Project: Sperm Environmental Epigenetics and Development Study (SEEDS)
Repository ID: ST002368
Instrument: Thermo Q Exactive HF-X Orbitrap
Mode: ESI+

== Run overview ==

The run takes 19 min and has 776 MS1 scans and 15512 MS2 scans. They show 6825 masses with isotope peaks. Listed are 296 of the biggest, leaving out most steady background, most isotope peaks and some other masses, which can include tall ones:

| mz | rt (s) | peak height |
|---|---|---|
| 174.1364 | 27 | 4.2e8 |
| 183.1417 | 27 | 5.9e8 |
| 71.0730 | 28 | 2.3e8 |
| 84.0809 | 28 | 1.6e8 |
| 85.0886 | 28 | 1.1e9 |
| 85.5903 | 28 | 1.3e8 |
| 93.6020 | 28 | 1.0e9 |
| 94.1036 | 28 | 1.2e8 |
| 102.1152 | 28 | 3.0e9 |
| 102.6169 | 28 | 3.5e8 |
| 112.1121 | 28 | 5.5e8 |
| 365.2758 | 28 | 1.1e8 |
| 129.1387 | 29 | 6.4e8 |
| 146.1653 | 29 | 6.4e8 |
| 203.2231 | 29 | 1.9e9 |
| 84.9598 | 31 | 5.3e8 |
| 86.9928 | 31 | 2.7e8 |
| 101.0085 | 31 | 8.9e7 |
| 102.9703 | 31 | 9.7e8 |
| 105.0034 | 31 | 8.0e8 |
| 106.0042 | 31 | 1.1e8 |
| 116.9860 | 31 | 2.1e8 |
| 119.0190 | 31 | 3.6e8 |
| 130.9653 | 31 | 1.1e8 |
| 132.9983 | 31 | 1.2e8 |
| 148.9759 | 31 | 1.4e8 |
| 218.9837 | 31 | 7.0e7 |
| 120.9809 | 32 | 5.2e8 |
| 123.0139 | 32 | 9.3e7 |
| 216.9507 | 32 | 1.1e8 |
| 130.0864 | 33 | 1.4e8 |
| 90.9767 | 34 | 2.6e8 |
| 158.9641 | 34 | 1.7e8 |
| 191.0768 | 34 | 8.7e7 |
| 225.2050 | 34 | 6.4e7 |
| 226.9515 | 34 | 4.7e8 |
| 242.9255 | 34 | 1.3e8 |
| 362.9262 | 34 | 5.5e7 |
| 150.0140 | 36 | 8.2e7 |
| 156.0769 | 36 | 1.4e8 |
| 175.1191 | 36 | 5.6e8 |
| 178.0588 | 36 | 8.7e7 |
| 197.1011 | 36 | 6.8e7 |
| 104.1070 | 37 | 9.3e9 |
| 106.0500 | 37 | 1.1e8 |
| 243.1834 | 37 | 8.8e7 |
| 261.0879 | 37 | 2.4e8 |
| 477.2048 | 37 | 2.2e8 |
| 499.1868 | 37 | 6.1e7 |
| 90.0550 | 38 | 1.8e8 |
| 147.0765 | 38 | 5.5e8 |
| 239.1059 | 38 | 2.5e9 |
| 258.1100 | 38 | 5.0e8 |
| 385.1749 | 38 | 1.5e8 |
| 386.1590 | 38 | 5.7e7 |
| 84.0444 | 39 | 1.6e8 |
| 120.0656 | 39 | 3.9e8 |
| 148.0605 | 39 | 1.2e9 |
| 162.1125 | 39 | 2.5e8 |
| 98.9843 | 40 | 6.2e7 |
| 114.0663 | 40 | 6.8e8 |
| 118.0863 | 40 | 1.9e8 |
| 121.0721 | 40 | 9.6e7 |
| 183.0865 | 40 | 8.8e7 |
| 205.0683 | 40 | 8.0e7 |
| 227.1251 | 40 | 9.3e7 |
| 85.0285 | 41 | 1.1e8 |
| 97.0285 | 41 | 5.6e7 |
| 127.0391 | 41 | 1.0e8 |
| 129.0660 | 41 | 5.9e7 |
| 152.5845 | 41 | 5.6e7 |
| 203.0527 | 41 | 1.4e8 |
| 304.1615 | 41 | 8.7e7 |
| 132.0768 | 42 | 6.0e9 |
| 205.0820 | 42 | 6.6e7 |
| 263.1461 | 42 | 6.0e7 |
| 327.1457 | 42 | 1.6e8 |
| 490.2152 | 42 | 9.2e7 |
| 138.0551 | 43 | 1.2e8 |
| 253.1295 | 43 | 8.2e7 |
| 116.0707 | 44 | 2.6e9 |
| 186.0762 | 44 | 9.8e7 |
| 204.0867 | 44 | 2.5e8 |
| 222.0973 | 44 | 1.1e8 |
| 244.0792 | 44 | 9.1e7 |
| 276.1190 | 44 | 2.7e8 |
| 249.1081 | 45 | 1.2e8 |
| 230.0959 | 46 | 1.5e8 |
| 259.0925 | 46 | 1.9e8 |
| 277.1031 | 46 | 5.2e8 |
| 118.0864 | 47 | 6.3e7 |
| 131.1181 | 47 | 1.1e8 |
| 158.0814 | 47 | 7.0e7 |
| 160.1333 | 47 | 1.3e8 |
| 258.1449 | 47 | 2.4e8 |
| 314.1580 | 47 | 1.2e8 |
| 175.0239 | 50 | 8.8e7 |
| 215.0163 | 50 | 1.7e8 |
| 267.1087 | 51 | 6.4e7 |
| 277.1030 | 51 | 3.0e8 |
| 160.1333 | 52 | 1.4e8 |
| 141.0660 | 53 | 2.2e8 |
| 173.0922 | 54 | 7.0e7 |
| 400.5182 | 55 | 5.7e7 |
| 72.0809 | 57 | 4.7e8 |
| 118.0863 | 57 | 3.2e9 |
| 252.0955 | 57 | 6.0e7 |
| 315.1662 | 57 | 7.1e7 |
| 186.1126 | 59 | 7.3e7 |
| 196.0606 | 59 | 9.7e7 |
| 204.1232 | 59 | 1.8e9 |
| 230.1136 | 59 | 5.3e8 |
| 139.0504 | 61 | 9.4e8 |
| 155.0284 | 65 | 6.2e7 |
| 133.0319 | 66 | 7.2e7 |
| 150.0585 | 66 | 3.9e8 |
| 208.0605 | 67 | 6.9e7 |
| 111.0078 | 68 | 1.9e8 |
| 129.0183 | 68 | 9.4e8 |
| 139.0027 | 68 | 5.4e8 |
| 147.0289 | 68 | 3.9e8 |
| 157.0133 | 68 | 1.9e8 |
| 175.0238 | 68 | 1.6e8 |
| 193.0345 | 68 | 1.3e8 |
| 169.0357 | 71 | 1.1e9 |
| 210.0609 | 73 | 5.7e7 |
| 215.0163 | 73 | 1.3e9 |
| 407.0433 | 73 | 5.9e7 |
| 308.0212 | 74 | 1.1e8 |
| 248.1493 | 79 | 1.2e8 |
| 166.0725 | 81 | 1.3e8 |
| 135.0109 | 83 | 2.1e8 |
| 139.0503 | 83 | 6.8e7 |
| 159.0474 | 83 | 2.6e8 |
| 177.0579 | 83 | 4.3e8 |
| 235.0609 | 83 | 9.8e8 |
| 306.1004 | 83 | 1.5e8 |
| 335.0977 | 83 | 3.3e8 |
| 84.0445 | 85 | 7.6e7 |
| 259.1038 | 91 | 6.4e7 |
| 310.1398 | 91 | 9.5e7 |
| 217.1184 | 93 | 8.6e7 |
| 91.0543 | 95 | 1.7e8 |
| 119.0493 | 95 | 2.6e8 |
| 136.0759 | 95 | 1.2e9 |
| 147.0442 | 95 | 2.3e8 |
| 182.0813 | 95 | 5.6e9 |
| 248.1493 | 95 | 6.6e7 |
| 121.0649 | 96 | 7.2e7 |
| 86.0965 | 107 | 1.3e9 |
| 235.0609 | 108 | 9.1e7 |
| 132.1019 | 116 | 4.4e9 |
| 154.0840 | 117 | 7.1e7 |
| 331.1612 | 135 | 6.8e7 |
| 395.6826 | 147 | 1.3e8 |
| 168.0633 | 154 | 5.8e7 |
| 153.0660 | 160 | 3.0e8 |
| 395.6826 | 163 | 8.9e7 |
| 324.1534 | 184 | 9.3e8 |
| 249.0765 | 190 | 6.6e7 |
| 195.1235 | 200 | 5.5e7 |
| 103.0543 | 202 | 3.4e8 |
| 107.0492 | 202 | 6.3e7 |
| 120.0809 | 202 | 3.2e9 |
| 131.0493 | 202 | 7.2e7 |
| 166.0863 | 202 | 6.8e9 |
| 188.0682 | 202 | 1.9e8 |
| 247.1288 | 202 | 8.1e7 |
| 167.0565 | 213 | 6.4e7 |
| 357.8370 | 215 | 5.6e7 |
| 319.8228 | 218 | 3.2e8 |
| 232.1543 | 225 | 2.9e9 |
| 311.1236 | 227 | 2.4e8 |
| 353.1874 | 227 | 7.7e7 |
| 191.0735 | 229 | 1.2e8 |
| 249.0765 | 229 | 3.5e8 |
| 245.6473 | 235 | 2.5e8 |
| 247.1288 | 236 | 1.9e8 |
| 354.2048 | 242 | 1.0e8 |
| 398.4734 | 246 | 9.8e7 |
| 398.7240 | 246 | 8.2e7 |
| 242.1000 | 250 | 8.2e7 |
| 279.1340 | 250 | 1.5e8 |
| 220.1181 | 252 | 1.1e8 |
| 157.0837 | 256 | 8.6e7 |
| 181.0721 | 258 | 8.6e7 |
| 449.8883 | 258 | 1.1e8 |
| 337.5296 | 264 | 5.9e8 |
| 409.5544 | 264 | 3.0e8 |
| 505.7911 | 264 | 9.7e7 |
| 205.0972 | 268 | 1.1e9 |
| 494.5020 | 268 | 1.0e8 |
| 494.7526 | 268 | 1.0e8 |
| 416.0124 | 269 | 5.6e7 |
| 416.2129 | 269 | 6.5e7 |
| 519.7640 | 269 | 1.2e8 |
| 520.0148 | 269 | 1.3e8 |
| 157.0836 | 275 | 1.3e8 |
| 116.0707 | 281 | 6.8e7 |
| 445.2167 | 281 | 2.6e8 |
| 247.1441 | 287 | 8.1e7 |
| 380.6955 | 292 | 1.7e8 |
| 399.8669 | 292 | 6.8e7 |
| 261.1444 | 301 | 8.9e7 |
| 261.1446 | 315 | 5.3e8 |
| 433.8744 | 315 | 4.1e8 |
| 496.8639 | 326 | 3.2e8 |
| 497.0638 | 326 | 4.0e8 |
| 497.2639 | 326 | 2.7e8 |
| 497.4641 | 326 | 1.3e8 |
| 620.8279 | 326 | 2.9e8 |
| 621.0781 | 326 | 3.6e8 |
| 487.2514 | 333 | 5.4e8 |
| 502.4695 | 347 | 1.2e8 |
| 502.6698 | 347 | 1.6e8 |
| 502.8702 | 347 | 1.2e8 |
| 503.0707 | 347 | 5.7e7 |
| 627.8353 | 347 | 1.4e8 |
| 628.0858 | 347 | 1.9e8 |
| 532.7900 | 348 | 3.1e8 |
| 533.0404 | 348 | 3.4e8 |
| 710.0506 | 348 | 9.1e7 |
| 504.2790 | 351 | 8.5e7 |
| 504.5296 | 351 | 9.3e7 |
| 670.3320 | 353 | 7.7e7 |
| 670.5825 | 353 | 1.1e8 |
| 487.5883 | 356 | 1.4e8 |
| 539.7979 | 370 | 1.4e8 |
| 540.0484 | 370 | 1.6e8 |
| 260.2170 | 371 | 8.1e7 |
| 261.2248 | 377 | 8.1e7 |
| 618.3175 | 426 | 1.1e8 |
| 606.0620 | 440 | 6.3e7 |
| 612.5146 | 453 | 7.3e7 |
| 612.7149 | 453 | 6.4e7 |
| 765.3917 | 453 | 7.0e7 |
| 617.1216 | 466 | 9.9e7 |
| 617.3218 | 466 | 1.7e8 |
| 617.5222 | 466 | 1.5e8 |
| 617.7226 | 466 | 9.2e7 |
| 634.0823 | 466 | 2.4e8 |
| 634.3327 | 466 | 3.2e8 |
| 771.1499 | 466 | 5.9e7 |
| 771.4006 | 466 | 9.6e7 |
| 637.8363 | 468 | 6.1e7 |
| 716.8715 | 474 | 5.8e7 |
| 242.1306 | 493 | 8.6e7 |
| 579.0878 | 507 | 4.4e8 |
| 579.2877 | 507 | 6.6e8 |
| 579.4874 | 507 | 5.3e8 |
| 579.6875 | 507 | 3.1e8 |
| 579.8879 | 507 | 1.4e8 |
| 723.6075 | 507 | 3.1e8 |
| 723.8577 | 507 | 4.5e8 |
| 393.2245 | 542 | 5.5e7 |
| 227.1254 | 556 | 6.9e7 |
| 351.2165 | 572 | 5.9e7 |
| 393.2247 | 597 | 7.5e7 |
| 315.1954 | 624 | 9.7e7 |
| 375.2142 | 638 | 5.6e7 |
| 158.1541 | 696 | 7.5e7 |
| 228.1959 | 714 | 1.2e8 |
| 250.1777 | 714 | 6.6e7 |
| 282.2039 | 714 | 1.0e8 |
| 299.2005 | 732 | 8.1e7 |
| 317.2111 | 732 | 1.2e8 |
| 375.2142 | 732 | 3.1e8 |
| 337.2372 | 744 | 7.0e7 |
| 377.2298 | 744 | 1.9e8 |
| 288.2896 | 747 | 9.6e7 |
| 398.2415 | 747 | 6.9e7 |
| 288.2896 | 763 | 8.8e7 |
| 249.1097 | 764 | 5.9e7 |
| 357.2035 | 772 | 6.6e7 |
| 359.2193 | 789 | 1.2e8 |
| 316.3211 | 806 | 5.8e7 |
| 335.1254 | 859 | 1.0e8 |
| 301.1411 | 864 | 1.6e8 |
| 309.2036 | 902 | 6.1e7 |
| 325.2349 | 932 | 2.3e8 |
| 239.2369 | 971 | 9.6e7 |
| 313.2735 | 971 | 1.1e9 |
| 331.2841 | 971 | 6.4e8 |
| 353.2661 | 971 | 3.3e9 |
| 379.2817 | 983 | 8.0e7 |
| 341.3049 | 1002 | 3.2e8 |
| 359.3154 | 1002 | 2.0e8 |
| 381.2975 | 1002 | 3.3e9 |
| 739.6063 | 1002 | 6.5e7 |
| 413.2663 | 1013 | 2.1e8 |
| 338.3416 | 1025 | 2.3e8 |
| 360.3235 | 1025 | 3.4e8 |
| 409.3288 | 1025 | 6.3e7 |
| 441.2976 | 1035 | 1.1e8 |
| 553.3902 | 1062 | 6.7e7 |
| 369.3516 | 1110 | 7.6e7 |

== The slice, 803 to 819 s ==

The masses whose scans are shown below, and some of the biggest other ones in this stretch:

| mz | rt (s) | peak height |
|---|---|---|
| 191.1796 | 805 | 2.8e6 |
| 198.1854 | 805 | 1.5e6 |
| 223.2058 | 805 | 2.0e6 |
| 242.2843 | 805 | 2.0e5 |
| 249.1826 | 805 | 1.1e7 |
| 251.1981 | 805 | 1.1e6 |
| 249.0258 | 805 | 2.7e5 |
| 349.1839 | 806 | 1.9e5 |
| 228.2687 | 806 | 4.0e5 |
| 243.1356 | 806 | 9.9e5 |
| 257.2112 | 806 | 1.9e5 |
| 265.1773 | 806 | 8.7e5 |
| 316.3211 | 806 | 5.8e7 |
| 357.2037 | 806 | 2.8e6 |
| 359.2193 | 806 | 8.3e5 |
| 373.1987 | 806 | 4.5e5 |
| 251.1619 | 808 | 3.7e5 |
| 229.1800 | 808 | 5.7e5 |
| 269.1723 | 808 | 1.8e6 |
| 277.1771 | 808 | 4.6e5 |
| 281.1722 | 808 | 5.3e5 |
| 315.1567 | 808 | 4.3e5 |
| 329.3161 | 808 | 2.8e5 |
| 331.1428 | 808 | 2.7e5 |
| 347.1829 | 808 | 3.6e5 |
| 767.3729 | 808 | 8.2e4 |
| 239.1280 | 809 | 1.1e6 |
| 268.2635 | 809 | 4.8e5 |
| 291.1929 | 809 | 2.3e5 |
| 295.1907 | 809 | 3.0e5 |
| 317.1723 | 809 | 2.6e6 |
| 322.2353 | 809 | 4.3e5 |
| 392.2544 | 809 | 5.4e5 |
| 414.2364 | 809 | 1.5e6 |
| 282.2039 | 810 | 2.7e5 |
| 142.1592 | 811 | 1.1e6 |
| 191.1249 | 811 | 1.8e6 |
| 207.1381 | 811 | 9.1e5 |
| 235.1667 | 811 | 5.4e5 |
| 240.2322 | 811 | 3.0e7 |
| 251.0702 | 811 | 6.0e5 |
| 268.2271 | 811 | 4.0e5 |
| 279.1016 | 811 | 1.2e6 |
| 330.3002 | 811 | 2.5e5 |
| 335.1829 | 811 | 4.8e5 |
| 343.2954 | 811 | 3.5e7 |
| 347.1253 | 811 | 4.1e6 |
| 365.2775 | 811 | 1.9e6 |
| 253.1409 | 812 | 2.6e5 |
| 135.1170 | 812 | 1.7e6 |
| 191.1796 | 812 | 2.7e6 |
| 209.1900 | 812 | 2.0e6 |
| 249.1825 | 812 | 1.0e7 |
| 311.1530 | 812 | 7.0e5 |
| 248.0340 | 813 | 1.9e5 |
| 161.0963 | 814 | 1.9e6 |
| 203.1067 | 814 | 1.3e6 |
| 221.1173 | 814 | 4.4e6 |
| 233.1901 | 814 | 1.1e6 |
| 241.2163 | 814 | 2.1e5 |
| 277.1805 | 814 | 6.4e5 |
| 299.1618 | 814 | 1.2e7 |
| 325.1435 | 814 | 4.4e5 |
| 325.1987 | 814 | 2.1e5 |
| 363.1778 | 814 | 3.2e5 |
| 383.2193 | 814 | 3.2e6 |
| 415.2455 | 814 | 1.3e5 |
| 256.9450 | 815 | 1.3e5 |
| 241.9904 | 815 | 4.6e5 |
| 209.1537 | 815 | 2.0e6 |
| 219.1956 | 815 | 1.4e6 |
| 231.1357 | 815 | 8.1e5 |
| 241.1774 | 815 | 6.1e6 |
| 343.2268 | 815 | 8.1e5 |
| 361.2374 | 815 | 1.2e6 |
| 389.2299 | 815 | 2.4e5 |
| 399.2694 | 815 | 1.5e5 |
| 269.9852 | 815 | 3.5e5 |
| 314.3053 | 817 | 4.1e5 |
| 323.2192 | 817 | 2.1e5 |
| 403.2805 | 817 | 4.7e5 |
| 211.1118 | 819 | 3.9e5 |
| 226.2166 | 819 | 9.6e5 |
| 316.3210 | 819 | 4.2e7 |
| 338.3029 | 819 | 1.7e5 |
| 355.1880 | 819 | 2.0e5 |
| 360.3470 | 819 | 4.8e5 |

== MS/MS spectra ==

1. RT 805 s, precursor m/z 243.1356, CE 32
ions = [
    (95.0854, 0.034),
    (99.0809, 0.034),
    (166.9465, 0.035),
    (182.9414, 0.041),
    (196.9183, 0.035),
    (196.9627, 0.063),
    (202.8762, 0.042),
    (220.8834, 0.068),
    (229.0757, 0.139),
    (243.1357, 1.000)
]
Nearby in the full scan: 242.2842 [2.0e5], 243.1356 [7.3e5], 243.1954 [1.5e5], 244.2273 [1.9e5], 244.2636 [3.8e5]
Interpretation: Small ions: 99.0809 C6H11O+, 95.0854 C7H11+. Formula: undetermined. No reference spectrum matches.

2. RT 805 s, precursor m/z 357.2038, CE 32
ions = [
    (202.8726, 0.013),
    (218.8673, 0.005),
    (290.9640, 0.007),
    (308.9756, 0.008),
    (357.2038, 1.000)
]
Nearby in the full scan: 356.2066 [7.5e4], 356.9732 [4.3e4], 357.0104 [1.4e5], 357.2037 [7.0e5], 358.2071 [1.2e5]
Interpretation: Ion formula probably C20H30NaO4+. A better scan would help confirm this.

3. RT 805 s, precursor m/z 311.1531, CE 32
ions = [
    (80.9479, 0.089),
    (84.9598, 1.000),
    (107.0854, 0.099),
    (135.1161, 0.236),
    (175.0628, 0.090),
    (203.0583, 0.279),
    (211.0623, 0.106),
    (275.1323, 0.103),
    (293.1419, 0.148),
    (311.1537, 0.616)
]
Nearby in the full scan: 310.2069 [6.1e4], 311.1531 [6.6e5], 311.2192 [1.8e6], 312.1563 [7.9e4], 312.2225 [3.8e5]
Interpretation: Small ions: 107.0854 C8H11+. Formula: undetermined. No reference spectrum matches. The spectrum may be mixed.

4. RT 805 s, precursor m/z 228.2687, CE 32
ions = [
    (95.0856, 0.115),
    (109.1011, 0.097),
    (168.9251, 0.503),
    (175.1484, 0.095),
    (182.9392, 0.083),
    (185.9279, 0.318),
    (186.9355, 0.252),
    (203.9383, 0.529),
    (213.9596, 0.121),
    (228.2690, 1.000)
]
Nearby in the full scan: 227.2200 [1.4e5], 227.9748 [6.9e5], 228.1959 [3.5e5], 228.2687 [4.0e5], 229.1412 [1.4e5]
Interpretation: Ion formula probably C15H34N+. The call may need more than this one scan. Much of the strong signal is not assigned to this ion. The spectrum may be mixed.

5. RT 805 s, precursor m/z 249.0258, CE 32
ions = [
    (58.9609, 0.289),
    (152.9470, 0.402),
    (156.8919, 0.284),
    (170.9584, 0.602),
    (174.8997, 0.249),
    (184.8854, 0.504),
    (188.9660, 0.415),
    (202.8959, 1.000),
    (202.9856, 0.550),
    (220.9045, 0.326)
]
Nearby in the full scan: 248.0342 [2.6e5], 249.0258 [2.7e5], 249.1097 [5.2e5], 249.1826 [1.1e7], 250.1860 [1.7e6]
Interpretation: Reads as inorganic or metal-containing ion. Estimated probability 0.80. The spectrum may be mixed.

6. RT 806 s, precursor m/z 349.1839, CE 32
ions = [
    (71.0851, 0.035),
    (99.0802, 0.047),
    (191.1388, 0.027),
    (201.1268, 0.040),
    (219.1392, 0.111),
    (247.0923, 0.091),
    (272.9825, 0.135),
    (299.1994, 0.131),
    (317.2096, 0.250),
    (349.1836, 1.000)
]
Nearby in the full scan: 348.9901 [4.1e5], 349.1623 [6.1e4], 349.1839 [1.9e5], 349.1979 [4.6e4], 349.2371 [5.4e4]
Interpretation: Small ions: 99.0802 C6H11O+, 71.0851 C5H11+. Formula: undetermined. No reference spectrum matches. The spectrum may be mixed.

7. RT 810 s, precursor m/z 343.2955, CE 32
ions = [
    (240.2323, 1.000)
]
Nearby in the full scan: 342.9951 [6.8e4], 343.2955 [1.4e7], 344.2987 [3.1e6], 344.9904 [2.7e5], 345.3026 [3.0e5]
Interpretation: The ion is C19H39N2O3+. Estimated probability 1.00. Likely class: Carboxylic acids and derivatives.
Assigned peaks: 240.2323 = C15H30NO+ (C4H9NO2 lost)

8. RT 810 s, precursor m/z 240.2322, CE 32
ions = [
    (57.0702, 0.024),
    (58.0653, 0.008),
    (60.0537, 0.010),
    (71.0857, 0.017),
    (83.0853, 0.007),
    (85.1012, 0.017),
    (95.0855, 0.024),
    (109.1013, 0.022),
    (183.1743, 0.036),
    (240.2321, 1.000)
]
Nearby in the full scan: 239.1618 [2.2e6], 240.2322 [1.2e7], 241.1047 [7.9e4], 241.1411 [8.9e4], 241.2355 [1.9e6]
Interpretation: Comes out with scan 7, whose fragments include this mass, so it may be a piece formed before the scan. From this scan alone: The ion is C15H30NO+. Estimated probability 1.00.
Assigned peaks: 240.2321 = precursor; 183.1743 = C12H23O+ (C3H7N lost); 109.1013 = C8H13+ (C7H17NO lost); 95.0855 = C7H11+ (C8H19NO lost); 85.1012 = C6H13+ (C9H17NO lost); 83.0853 = C6H11+ (C9H19NO lost); 71.0857 = C5H11+ (C10H19NO lost); 58.0653 = C3H8N+ (C12H22O lost); 57.0702 = C4H9+ (C11H21NO lost)

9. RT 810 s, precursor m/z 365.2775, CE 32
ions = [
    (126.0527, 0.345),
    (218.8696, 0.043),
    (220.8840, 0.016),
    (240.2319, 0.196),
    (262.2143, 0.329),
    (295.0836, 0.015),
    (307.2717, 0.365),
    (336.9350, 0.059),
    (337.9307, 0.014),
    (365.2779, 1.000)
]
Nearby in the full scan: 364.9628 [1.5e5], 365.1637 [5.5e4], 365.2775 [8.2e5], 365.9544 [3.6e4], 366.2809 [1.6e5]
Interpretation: [M+Na]+ of C19H38N2O3: Lauramidopropyl betaine, CCCCCCCCCCCC(=O)NCCC[N+](C)(C)CC(=O)[O-], or an isomer much like it. Estimated probability 0.93. Likely class: Carboxylic acids and derivatives.
Assigned peaks: 365.2779 = precursor; 307.2717 = C17H36N2NaO+ (C2H2O2 lost); 262.2143 = C15H29NNaO+ (C4H9NO2 lost); 240.2319 = C15H30NO+ (C4H8NNaO2 lost); 126.0527 = C4H9NNaO2+

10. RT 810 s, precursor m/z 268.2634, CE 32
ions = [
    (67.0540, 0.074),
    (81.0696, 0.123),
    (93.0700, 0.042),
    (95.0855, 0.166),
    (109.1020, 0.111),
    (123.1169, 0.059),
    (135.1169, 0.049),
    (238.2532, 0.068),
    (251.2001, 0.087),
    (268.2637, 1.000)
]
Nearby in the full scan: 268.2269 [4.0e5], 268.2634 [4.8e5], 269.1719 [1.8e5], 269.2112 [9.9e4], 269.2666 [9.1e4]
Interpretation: The ion is C17H34NO+. Estimated probability 0.99.
Assigned peaks: 268.2637 = precursor; 238.2532 = C16H32N+ (CH2O lost); 135.1169 = C10H15+; 123.1169 = C9H15+ (C8H19NO lost); 109.1020 = C8H13+ (C9H21NO lost); 95.0855 = C7H11+ (C10H23NO lost); 93.0700 = C7H9+; 81.0696 = C6H9+ (C11H25NO lost); 67.0540 = C5H7+

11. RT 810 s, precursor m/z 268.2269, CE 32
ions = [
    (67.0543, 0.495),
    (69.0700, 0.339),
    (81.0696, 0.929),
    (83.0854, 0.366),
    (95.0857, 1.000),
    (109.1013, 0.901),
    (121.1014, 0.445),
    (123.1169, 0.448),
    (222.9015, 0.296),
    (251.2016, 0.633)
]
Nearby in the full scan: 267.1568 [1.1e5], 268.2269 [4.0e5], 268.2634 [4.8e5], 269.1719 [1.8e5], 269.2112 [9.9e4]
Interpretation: The ion is C16H30NO2+. Estimated probability 0.99.
Assigned peaks: 251.2016 = C16H27O2+ (NH3 lost); 123.1169 = C9H15+ (C7H15NO2 lost); 121.1014 = C9H13+ (C7H17NO2 lost); 109.1013 = C8H13+ (C8H17NO2 lost); 95.0857 = C7H11+ (C9H19NO2 lost); 83.0854 = C6H11+ (C10H19NO2 lost); 81.0696 = C6H9+ (C10H21NO2 lost); 69.0700 = C5H9+ (C11H21NO2 lost); 67.0543 = C5H7+

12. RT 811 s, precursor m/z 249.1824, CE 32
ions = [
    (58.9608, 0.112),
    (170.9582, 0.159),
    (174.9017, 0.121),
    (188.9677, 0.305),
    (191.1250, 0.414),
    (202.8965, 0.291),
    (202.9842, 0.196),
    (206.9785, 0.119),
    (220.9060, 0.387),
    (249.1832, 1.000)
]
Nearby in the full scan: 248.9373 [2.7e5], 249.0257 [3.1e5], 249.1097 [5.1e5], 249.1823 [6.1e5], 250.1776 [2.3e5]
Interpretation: Reads as inorganic or metal-containing ion. Estimated probability 0.80. The spectrum may be mixed.

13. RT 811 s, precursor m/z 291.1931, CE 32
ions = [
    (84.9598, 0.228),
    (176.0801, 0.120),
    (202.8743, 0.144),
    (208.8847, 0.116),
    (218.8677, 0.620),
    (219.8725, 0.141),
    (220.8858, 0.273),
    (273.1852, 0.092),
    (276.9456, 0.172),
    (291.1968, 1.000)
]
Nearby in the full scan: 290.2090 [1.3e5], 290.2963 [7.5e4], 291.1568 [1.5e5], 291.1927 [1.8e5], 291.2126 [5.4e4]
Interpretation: Reads as inorganic or metal-containing ion. Estimated probability 0.80. The spectrum may be mixed.

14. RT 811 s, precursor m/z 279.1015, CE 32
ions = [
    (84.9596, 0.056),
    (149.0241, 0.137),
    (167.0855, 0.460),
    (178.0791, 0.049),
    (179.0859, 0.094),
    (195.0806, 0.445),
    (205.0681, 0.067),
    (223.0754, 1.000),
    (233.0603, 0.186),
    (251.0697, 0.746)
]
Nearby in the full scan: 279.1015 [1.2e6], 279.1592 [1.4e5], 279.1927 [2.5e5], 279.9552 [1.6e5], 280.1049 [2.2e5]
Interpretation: C18H15O3+; most likely C18H14O3 as [M+H]+. No structure assigned. Estimated probability 0.93.
Assigned peaks: 251.0697 = C16H11O3+ (C2H4 lost); 233.0603 = C16H9O2+ (C2H6O lost); 223.0754 = C15H11O2+ (C3H4O lost); 195.0806 = C14H11O+ (C4H4O2 lost); 179.0859 = C14H11+ (C4H4O3 lost); 167.0855 = C13H11+ (C5H4O3 lost); 149.0241 = C8H5O3+ (C10H10 lost)
Structure candidates for C18H14O3 [M+H]+, most likely first: 0.34 2-ethoxy-3-phenylnaphthalene-1,4-dione, CCOC1=C(c2ccccc2)C(=O)c2ccccc2C1=O; 0.12 2-ethoxy-6-phenylnaphthalene-1,4-dione, CCOC1=CC(=O)c2cc(-c3ccccc3)ccc2C1=O; 0.05 2-(4-ethoxyphenyl)naphthalene-1,4-dione, CCOc1ccc(C2=CC(=O)c3ccccc3C2=O)cc1; 0.03 2-ethoxy-5-phenylnaphthalene-1,4-dione, CCOC1=CC(=O)c2c(cccc2-c2ccccc2)C1=O; 0.46 something else

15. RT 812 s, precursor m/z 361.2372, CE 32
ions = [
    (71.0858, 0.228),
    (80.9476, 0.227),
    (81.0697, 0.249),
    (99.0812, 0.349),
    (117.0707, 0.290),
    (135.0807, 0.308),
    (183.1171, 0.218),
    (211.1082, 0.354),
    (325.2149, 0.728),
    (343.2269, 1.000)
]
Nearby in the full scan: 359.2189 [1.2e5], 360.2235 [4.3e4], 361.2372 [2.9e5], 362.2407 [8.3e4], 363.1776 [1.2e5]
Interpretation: Precursor loses H2O to 343.2269. Small ions: 135.0807 C9H11O+, 81.0697 C6H9+, 71.0858 C5H11+. Formula: undetermined. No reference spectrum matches.

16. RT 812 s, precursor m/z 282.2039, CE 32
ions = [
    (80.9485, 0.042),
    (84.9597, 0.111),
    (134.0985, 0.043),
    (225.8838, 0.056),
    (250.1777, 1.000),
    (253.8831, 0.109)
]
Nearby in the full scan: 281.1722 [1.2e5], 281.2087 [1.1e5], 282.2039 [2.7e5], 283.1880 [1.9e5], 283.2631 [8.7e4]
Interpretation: Ion formula probably C14H29NNaO3+. A better scan would help confirm this. Estimated probability 0.78.
Assigned peaks: 250.1777 = C13H25NNaO2+ (CH4O lost)

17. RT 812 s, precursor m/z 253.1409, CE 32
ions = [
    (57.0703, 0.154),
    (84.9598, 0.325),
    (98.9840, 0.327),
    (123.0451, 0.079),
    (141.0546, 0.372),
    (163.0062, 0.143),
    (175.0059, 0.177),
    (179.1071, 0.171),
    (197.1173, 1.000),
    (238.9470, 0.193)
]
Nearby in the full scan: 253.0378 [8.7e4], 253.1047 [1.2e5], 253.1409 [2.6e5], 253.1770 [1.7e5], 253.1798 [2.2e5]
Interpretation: Ion formula probably C12H22NaO4+. The call may need more than this one scan. Estimated probability 0.59. The spectrum may be mixed.
Assigned peaks: 197.1173 = C11H17O3+; 179.1071 = C11H15O2+; 141.0546 = C7H9O3+; 123.0451 = C7H7O2+; 57.0703 = C4H9+ (C8H13NaO4 lost)

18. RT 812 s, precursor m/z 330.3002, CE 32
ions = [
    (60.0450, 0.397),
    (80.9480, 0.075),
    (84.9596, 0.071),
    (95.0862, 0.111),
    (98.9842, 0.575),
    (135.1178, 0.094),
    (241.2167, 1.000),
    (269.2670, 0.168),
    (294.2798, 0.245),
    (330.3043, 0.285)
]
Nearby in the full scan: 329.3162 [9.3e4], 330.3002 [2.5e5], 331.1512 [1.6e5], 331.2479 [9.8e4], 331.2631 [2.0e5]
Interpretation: Ion formula probably C19H40NO3+. Estimated probability 0.82.
Assigned peaks: 330.3043 = precursor; 294.2798 = C19H36NO+ (2 H2O lost); 241.2167 = C15H29O2+ (C4H11NO lost); 135.1178 = C10H15+; 95.0862 = C7H11+; 60.0450 = C2H6NO+
Structure candidates for C19H39NO3 [M+H]+, most likely first: 0.10 Penaresidin A, CCC(C)C(O)CCCCCCCCCCC1NC(CO)C1O; 0.04 Penaresidin B, CC(C)CC(O)CCCCCCCCCCC1NC(CO)C1O; 0.86 something else

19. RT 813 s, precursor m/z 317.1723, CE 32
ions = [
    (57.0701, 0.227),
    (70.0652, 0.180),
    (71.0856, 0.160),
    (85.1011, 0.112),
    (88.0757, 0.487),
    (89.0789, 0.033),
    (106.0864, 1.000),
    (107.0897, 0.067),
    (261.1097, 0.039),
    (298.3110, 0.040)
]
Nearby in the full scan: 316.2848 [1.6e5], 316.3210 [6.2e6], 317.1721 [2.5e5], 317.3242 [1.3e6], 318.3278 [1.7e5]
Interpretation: Small ions: 106.0864 C4H12NO2+, 88.0757 C4H10NO+, 85.1011 C6H13+, 71.0856 C5H11+, 70.0652 C4H8N+, 57.0701 C4H9+. Often a marker: 70.0652 (proline immonium); isomers are possible. Formula: undetermined. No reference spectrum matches. The spectrum may be mixed.

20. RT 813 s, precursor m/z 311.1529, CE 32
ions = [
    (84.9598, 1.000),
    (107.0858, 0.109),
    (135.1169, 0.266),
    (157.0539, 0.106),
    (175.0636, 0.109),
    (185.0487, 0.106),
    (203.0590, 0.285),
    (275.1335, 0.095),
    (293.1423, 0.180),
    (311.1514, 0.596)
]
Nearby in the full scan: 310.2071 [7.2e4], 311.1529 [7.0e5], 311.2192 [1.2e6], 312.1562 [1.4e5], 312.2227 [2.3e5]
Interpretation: Small ions: 135.1169 C10H15+, 107.0858 C8H11+. Formula: undetermined. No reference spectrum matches. The spectrum may be mixed.

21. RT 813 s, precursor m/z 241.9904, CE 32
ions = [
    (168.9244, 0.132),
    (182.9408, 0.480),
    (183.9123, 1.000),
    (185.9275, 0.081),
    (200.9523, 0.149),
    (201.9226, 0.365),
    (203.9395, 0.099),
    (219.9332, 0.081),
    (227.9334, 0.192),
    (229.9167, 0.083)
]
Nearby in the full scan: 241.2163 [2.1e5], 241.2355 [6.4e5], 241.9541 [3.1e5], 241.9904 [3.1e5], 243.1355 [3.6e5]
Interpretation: Reads as inorganic or metal-containing ion. Estimated probability 0.80. The spectrum may be mixed.

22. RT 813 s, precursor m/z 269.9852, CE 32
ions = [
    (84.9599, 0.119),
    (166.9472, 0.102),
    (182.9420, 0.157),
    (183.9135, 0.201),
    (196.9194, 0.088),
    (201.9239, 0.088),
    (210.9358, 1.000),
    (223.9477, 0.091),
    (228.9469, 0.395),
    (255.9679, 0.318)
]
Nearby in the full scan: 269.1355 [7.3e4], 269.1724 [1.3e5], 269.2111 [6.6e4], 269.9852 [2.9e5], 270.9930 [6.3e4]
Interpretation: Reads as inorganic or metal-containing ion. Estimated probability 0.80.

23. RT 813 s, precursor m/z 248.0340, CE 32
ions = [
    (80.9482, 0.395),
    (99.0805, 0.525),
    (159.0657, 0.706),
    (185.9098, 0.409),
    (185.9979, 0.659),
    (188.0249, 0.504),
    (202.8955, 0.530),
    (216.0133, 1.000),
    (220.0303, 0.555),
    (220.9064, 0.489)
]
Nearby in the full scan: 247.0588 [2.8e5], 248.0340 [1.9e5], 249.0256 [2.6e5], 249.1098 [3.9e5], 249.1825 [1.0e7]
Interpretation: Reads as inorganic or metal-containing ion. Estimated probability 0.80.

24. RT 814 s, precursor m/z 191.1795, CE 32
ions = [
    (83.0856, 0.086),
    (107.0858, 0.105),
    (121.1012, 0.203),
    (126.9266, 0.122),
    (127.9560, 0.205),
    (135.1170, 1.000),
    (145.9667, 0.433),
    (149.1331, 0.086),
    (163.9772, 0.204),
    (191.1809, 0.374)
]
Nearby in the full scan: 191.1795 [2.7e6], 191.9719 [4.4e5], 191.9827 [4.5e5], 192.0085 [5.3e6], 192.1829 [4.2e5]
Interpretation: Ion formula probably C14H23+. Estimated probability 0.56.
Assigned peaks: 191.1809 = precursor; 149.1331 = C11H17+ (C3H6 lost); 135.1170 = C10H15+ (C4H8 lost); 121.1012 = C9H13+ (C5H10 lost); 107.0858 = C8H11+ (C6H12 lost); 83.0856 = C6H11+ (C8H12 lost)

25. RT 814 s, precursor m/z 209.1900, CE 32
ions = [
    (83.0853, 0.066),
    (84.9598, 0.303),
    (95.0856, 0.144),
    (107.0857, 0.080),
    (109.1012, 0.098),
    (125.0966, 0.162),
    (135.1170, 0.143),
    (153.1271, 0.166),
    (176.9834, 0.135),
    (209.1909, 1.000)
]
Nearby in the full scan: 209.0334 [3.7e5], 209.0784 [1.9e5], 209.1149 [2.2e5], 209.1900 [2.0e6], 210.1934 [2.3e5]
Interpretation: Ion formula probably C14H25O+. Estimated probability 0.89.
Assigned peaks: 209.1909 = precursor; 153.1271 = C10H17O+ (C4H8 lost); 135.1170 = C10H15+ (C4H10O lost); 125.0966 = C8H13O+ (C6H12 lost); 109.1012 = C8H13+ (C6H12O lost); 107.0857 = C8H11+ (C6H14O lost); 95.0856 = C7H11+ (C7H14O lost); 83.0853 = C6H11+ (C8H14O lost)

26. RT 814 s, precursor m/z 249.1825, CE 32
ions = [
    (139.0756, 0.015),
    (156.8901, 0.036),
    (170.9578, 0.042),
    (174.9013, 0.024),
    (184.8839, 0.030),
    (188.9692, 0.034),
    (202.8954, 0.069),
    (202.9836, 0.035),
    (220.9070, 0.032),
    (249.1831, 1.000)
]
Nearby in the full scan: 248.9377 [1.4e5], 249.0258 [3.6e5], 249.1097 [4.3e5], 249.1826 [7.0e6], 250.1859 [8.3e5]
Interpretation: Reads as inorganic or metal-containing ion. Estimated probability 0.80.

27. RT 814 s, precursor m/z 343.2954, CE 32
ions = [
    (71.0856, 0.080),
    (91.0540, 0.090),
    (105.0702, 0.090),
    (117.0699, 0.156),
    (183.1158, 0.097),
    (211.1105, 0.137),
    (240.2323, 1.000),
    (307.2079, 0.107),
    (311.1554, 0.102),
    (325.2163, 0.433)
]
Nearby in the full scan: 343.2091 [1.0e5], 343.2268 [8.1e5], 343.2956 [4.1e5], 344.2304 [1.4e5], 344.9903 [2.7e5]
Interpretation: Ion formula probably C19H39N2O3+. Estimated probability 0.88. Likely class: Carboxylic acids and derivatives. The spectrum may be mixed.
Assigned peaks: 240.2323 = C15H30NO+ (C4H9NO2 lost); 117.0699 = C9H9+; 105.0702 = C8H9+; 91.0540 = C7H7+; 71.0856 = C5H11+

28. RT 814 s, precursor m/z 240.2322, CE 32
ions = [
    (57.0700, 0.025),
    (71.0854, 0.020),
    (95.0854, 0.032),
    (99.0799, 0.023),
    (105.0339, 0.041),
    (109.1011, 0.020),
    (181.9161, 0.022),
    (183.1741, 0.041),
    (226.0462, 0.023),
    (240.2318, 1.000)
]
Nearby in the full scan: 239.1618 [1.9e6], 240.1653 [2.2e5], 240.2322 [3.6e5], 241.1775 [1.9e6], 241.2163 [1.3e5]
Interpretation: Elutes with scan 7, whose fragments include this mass, so it may be a piece formed before the scan. Without that clue: Ion formula probably C15H30NO+. May be an in-source fragment. Estimated probability 0.78. The spectrum may be mixed.
Assigned peaks: 240.2318 = precursor; 183.1741 = C12H23O+ (C3H7N lost); 109.1011 = C8H13+ (C7H17NO lost); 99.0799 = C6H11O+ (C9H19N lost); 95.0854 = C7H11+ (C8H19NO lost); 71.0854 = C5H11+ (C10H19NO lost); 57.0700 = C4H9+ (C11H21NO lost)

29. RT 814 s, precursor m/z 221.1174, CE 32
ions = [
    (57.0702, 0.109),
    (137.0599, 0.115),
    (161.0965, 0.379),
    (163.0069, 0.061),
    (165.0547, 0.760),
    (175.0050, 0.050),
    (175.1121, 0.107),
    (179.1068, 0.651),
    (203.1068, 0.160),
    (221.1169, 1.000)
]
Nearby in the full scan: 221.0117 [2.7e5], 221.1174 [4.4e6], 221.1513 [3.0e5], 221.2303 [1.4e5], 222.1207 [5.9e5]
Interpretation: The ion is C13H17O3+. Estimated probability 1.00.
Assigned peaks: 221.1169 = precursor; 203.1068 = C13H15O2+ (H2O lost); 179.1068 = C11H15O2+ (C2H2O lost); 175.1121 = C12H15O+ (CH2O2 lost); 165.0547 = C9H9O3+ (C4H8 lost); 161.0965 = C11H13O+ (C2H4O2 lost); 137.0599 = C8H9O2+ (C5H8O lost); 57.0702 = C4H9+ (C9H8O3 lost)

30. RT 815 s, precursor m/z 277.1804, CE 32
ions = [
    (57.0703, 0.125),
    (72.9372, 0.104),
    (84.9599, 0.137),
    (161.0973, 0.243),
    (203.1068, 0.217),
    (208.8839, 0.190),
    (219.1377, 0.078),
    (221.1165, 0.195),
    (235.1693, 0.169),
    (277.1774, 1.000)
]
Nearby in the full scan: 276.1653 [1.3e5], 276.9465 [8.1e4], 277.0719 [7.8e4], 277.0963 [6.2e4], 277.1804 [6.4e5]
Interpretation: Precursor loses C2H2O to 235.1693. Small ions: 57.0703 C4H9+. Formula: undetermined. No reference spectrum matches.

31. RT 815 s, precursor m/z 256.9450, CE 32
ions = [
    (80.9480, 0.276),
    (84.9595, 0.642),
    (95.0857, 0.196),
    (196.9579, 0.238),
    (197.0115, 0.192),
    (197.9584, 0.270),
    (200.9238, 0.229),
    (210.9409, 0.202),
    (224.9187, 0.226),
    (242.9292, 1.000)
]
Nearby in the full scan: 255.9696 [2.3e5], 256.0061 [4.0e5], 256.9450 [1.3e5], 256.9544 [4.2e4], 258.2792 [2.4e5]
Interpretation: Reads as inorganic or metal-containing ion. Estimated probability 0.80. The spectrum may be mixed.

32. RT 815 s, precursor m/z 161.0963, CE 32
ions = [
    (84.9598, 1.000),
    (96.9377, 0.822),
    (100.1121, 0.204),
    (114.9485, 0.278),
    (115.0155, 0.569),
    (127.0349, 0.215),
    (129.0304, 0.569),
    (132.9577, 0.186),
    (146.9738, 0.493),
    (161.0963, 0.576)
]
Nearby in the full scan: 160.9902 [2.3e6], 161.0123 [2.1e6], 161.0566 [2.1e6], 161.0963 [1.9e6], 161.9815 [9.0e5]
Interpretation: Ion formula probably C11H13O+. May be an in-source fragment. Much of the strong signal is not assigned to this ion. The spectrum may be mixed.

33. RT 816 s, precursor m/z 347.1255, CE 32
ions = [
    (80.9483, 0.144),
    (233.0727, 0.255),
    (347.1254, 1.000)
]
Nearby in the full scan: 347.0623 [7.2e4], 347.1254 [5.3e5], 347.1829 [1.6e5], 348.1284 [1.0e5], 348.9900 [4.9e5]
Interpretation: Ion formula probably C20H20NaO4+. This ion alone may not settle the call.

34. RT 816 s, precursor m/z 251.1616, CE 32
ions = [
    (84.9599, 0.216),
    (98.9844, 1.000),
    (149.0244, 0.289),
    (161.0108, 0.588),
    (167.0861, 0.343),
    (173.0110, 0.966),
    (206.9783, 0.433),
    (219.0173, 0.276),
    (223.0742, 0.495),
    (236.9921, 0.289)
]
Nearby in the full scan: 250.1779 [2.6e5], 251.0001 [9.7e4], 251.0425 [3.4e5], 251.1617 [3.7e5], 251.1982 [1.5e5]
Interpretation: Ion formula probably C13H24NaO3+. This ion alone may not settle the call. Much of the strong signal is not assigned to this ion. The spectrum may be mixed.

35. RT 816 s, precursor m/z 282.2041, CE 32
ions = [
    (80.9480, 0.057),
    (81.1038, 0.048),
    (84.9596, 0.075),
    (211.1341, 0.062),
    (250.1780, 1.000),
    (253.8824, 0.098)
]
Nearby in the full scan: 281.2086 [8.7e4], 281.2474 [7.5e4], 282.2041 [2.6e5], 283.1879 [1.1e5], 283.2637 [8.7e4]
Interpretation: Ion formula probably C14H29NNaO3+. A better scan would help confirm this. Estimated probability 0.78.
Assigned peaks: 250.1780 = C13H25NNaO2+ (CH4O lost)

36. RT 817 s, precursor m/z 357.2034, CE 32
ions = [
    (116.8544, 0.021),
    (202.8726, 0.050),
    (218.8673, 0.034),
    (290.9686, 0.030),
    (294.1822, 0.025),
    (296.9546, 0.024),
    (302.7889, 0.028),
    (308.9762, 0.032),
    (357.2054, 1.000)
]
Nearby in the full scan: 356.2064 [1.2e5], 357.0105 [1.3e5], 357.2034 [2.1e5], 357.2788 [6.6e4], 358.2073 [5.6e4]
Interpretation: Ion formula probably C20H30NaO4+. A better scan would help confirm this. The spectrum may be mixed.

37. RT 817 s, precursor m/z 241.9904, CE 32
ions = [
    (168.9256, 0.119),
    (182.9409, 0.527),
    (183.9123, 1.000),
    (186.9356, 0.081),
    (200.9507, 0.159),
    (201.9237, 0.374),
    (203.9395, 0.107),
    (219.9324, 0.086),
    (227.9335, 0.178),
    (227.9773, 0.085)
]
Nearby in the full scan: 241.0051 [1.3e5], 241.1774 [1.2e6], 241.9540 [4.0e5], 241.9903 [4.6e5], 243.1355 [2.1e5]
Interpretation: Reads as inorganic or metal-containing ion. Estimated probability 0.80. The spectrum may be mixed.

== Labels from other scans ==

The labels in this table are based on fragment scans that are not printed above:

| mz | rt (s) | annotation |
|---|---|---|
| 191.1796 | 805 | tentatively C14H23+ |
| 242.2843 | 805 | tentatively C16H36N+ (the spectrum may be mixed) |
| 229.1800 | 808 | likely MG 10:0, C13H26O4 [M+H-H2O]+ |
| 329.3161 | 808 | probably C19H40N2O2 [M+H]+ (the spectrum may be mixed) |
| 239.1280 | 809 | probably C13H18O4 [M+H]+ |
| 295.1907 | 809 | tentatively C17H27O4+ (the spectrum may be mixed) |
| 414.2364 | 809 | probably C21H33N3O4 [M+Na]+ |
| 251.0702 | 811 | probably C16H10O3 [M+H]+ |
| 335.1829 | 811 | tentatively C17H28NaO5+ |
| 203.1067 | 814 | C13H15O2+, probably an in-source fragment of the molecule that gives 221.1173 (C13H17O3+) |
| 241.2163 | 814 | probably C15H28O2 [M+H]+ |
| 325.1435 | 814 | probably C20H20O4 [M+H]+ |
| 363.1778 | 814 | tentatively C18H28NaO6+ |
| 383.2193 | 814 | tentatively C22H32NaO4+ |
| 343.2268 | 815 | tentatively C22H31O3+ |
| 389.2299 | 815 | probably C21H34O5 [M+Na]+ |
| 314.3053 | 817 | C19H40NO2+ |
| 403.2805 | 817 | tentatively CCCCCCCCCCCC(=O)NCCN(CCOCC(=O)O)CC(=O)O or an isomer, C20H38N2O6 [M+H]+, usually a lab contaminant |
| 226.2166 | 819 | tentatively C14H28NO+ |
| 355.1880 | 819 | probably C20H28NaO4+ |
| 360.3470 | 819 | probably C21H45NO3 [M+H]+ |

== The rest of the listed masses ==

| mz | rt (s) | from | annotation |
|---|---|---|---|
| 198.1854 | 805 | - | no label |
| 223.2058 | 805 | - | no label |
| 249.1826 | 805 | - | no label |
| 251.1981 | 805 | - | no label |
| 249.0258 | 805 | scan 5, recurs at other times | probably an inorganic or metal-containing ion (perhaps background, or a peak's tail) |
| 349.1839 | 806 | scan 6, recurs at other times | no label (perhaps background, or a peak's tail) |
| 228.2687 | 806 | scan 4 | tentatively C15H34N+ (the spectrum may be mixed) |
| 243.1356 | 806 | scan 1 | no label |
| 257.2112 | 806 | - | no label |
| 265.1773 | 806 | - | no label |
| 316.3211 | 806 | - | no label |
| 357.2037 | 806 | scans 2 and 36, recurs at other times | tentatively C20H30NaO4+ (perhaps background, or a peak's tail) |
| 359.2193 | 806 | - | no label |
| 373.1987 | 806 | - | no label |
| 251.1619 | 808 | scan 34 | tentatively C13H24NaO3+ (the spectrum may be mixed) |
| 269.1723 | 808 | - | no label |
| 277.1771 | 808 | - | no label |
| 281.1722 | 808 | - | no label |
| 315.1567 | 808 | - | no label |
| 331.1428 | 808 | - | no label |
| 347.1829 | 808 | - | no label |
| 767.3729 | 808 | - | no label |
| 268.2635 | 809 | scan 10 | C17H34NO+ |
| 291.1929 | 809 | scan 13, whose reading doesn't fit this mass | no label |
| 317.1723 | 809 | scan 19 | no label |
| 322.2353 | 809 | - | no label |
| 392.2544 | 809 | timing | probably [M+H]+ of the molecule that gives 414.2364 (C21H33N3O4) |
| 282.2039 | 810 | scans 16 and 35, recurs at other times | tentatively C14H29NNaO3+ (perhaps background, or a peak's tail) |
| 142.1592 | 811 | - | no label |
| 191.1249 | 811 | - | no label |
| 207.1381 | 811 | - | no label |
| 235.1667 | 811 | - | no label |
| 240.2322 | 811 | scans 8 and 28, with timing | C15H30NO+, probably an in-source fragment of the molecule that gives 343.2954 (C19H39N2O3+) |
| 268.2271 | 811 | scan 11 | C16H30NO2+ |
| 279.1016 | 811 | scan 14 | probably C18H14O3 [M+H]+ |
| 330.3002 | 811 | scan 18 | tentatively C19H40NO3+ |
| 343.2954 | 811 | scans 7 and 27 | C19H39N2O3+ |
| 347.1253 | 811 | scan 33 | tentatively C20H20NaO4+ |
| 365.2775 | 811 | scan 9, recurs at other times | Lauramidopropyl betaine or an isomer, C19H38N2O3 [M+Na]+, usually a lab contaminant (perhaps background, or a peak's tail) |
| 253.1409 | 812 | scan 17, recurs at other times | tentatively C12H22NaO4+ (the spectrum may be mixed) (perhaps background, or a peak's tail) |
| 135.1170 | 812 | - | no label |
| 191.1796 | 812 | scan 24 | tentatively C14H23+ |
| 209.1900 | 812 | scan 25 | tentatively C14H25O+ |
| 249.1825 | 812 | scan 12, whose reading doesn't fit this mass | no label |
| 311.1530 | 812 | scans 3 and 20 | no label |
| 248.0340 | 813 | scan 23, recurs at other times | probably an inorganic or metal-containing ion (perhaps background, or a peak's tail) |
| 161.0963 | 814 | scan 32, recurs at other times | tentatively C11H13O+ (the spectrum may be mixed) (perhaps background, or a peak's tail) |
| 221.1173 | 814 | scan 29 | C13H17O3+ |
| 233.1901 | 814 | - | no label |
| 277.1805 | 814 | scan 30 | no label |
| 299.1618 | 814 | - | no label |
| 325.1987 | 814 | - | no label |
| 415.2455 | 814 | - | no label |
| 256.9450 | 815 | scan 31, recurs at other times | probably an inorganic or metal-containing ion (perhaps background, or a peak's tail) |
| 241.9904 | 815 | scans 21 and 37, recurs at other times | probably an inorganic or metal-containing ion (perhaps background, or a peak's tail) |
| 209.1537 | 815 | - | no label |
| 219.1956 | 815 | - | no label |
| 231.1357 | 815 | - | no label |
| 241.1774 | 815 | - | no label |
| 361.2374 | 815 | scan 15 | no label |
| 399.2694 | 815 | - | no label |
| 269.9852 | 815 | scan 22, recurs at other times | probably an inorganic or metal-containing ion (perhaps background, or a peak's tail) |
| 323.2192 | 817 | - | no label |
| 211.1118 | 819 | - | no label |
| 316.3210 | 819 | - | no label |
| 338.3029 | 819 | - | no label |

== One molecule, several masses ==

- At 809 s, 2 masses probably come from one molecule, C21H33N3O4: 414.2364 [M+Na]+ and 392.2544 [M+H]+.